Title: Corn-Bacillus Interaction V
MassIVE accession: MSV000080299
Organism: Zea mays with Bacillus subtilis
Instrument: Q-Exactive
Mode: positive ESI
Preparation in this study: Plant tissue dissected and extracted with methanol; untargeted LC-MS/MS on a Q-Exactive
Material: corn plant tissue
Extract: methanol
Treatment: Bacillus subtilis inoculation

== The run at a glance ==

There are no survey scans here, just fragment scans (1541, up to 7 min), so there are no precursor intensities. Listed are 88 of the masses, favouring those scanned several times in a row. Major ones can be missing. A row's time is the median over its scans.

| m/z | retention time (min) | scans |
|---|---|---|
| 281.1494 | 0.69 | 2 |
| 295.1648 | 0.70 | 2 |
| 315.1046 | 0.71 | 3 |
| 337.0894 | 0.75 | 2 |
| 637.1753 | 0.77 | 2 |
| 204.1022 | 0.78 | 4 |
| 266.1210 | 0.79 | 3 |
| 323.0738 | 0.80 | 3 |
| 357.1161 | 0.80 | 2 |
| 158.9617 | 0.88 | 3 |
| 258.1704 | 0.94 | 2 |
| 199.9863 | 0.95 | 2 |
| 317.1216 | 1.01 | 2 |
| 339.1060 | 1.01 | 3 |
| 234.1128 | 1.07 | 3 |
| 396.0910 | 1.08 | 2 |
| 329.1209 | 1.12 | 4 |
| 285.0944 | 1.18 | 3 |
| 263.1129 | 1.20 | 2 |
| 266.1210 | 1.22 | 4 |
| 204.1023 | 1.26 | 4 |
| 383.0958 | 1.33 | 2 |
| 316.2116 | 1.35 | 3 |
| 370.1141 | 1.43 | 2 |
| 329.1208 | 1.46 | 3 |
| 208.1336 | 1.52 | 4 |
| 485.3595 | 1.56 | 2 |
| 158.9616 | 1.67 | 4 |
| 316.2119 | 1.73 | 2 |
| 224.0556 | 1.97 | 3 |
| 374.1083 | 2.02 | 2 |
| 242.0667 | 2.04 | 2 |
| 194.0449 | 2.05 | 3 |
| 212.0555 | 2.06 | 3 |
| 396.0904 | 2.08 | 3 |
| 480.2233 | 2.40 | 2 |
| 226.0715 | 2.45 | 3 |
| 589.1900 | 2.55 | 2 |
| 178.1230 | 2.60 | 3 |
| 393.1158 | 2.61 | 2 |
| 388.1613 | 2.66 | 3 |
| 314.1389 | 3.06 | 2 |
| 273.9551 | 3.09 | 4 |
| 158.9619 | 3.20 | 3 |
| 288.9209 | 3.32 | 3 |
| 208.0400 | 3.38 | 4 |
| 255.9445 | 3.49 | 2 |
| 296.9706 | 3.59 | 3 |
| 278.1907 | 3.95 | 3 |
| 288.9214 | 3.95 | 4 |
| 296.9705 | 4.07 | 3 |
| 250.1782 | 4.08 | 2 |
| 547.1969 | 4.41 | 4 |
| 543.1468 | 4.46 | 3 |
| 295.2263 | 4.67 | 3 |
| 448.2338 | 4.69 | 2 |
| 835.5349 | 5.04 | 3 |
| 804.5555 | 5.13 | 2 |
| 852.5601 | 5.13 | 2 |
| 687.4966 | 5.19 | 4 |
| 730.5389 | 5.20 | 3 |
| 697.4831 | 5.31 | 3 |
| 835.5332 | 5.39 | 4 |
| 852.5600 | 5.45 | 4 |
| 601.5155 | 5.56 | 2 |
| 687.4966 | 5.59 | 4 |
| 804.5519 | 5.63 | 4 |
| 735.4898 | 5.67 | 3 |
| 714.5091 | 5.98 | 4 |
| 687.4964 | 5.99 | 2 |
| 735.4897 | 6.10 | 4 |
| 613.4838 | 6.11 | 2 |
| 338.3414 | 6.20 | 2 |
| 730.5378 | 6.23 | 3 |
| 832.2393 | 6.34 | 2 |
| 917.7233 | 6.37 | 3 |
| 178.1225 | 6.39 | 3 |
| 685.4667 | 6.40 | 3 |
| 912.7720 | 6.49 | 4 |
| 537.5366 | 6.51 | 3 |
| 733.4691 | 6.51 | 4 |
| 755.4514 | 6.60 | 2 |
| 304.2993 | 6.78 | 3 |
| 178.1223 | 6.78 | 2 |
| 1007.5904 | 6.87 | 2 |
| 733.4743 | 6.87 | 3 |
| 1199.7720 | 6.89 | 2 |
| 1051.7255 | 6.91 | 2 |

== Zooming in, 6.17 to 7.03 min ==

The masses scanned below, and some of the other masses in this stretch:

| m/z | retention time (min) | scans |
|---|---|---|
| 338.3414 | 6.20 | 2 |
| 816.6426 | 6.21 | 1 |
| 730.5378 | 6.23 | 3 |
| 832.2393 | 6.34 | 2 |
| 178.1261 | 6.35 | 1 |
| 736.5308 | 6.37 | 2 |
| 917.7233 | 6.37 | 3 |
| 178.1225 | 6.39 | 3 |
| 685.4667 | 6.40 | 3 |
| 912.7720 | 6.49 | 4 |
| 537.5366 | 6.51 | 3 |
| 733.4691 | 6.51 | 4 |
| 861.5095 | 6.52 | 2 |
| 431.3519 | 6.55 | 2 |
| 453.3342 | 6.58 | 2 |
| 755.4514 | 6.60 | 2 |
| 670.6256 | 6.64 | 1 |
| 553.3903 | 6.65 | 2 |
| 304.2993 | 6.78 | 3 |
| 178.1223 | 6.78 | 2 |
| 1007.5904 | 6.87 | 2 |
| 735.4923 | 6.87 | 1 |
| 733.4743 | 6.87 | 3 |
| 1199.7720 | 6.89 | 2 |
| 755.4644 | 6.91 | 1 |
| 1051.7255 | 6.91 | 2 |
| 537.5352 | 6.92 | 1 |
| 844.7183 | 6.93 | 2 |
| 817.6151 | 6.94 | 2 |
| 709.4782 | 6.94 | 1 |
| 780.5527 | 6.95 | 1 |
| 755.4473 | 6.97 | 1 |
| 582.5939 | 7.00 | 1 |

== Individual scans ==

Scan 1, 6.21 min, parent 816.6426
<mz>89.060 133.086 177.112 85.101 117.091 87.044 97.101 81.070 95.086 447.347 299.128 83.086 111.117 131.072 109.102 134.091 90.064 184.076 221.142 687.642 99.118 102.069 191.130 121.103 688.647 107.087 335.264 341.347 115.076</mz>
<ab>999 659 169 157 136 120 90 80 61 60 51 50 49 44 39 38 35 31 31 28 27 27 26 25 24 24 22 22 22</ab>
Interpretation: Likely formula C42H86O13 ([M+NH4]+, ion C42H90NO13+). Class: Organooxygen compounds.
Peak assignments:
  447.347: C28H47O4+
  299.128: C18H19O4+
  177.112: C8H17O4+
  133.086: C6H13O3+
  117.091: C6H13O2+
  111.117: C8H15+
  97.101: C7H13+
  95.086: C7H11+
  89.060: C4H9O2+
  87.044: C4H7O2+
  85.101: C6H13+
  83.086: C6H11+
  81.070: C6H9+

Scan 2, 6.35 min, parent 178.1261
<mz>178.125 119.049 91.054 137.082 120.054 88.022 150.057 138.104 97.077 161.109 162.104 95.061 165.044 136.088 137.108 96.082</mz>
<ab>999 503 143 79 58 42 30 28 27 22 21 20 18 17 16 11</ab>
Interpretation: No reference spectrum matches. No formula scored well.

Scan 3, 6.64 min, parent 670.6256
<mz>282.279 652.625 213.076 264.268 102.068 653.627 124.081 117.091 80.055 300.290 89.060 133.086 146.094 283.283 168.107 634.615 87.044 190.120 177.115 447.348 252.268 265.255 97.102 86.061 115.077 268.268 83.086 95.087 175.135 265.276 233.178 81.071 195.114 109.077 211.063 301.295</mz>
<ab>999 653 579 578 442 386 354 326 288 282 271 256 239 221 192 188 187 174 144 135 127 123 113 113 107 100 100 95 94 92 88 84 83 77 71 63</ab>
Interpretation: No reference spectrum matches. No formula scored well. Fragments with one fitting formula: 133.086 C6H13O3+, 117.091 C6H13O2+, 109.077 C6H9N2+, 89.060 C4H9O2+, 87.044 C4H7O2+.

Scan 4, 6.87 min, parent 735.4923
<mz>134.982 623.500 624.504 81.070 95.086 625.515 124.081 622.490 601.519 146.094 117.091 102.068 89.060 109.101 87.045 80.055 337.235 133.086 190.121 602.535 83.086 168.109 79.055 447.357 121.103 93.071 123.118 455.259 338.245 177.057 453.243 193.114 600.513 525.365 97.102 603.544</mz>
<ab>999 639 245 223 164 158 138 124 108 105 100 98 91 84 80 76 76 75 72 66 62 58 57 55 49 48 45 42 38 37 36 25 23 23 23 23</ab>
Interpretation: Ion formula probably C40H73NaO8P+. Another ion of the same compound would help confirm this.
Peak assignments:
  337.235: C18H34NaO4+
  134.982: CH5NaO4P+
  117.091: C6H13O2+
  109.101: C8H13+
  95.086: C7H11+
  93.071: C7H9+
  87.045: C4H7O2+
  83.086: C6H11+
  81.070: C6H9+
  79.055: C6H7+

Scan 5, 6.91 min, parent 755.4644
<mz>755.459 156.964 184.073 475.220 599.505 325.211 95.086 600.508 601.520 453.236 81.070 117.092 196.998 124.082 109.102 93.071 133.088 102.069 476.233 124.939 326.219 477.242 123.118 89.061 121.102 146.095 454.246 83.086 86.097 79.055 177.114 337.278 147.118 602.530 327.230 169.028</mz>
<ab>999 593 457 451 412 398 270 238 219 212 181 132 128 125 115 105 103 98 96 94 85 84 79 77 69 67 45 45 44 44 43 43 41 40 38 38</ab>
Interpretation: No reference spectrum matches. No formula scored well. Fragments with one fitting formula: 121.102 C9H13+, 95.086 C7H11+, 86.097 C5H12N+, 81.070 C6H9+.

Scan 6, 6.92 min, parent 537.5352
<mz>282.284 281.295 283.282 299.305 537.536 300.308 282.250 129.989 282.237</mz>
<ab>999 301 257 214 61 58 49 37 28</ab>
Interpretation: Composition C34H69N2O2+; not identified further. A better scan would help confirm this. Much of the strong signal is not assigned to this ion.

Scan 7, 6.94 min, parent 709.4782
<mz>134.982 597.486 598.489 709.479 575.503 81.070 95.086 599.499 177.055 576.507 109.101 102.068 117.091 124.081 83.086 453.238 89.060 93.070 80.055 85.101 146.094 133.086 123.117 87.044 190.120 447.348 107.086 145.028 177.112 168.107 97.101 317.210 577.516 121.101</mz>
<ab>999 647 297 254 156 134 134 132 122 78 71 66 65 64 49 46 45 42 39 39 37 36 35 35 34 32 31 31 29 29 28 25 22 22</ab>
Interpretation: Likely formula C38H71O8P ([M+Na]+, ion C38H71NaO8P+).
Peak assignments:
  709.479: C38H71NaO8P+ (precursor)
  453.238: C22H39NaO6P+
  177.055: C10H9O3+
  134.982: CH5NaO4P+
  117.091: C6H13O2+
  109.101: C8H13+
  95.086: C7H11+
  93.070: C7H9+
  83.086: C6H11+
  81.070: C6H9+
Structure candidates for C38H71O8P [M+Na]+, most likely first:
  CCCCCC=CCC=CCCCCCCCC(=O)OC(COC(=O)CCCCCCCCCCCCCCC)COP(=O)(O)OC 21%
  CCCC=CCC=CCCCCCCCC(=O)OC(COC(=O)CCCCCCCCCCCCCCCCC)COP(=O)(O)OC 4%
  CCCCCC=CCC=CCCCCCCCCCC(=O)OC(COC(=O)CCCCCCCCCCCCC)COP(=O)(O)OC 3%
  CCCCCCC=CCC=CCCCCCCCC(=O)OC(COC(=O)CCCCCCCCCCCCCC)COP(=O)(O)OC 3%
  other 69%

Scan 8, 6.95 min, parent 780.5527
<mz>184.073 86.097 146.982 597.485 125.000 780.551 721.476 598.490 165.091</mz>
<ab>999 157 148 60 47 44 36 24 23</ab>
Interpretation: Probably PC 36:5, C44H78NO8P, as [M+H]+.
Peak assignments:
  780.551: C44H79NO8P+ (precursor)
  597.485: C32H70O7P+
  184.073: C5H15NO4P+
  125.000: C2H6O4P+
  86.097: C5H12N+

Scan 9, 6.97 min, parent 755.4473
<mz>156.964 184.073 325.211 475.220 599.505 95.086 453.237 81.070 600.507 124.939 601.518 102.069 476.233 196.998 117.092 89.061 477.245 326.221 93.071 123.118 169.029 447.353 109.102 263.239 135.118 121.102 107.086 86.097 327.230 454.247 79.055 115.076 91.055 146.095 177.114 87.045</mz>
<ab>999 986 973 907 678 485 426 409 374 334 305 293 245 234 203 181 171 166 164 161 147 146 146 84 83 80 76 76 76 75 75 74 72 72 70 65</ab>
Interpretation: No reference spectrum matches. No formula scored well. Fragments with one fitting formula: 95.086 C7H11+, 86.097 C5H12N+, 81.070 C6H9+.

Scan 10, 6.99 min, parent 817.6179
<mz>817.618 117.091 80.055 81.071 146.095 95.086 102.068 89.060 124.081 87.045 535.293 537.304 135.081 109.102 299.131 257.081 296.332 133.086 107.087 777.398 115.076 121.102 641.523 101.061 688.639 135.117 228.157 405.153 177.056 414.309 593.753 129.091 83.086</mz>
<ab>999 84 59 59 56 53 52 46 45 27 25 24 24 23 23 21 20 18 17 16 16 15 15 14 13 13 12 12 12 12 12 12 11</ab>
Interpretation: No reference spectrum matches. No formula scored well. Fragments with one fitting formula: 135.117 C10H15+, 133.086 C6H13O3+, 129.091 C7H13O2+, 121.102 C9H13+, 117.091 C6H13O2+, 115.076 C6H11O2+, 109.102 C8H13+, 95.086 C7H11+, 87.045 C4H7O2+, 83.086 C6H11+.

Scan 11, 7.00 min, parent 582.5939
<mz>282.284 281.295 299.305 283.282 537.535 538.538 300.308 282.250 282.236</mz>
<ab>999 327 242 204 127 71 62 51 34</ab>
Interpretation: Composition C36H76N3O2+; not identified further. Another ion of the same compound would help confirm this. Much of the strong signal is not assigned to this ion.

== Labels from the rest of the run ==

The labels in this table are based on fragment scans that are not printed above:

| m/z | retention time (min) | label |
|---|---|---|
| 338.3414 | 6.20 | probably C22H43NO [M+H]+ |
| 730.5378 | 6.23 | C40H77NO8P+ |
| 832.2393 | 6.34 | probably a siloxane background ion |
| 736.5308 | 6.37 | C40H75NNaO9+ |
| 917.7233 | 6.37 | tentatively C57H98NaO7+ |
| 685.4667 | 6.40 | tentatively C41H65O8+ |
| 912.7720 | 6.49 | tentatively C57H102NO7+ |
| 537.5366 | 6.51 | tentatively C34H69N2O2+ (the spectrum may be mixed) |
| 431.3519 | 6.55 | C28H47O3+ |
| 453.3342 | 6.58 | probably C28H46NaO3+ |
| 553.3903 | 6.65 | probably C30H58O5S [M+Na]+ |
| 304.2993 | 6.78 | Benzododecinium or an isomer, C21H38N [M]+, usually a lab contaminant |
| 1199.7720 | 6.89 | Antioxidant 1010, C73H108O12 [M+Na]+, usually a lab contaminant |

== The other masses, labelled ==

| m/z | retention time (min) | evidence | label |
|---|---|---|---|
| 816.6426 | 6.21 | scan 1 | probably C42H86O13 [M+NH4]+ |
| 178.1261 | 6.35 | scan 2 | unknown |
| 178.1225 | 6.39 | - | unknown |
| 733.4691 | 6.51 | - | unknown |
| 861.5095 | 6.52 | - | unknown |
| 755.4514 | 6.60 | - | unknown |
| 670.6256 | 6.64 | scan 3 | unknown |
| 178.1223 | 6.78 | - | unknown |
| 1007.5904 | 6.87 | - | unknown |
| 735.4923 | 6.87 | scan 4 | tentatively C40H73NaO8P+ |
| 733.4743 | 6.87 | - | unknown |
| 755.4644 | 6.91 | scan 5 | unknown |
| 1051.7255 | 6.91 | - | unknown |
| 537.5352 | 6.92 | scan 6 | probably C34H69N2O2+ (the spectrum may be mixed) |
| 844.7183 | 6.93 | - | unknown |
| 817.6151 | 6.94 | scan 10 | unknown |
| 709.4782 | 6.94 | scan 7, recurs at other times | probably C38H71O8P [M+Na]+ (perhaps background, or a peak's tail) |
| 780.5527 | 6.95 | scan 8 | likely PC 36:5, C44H78NO8P [M+H]+ |
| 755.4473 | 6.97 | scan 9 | unknown |
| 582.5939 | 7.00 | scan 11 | probably C36H76N3O2+ (the spectrum may be mixed) |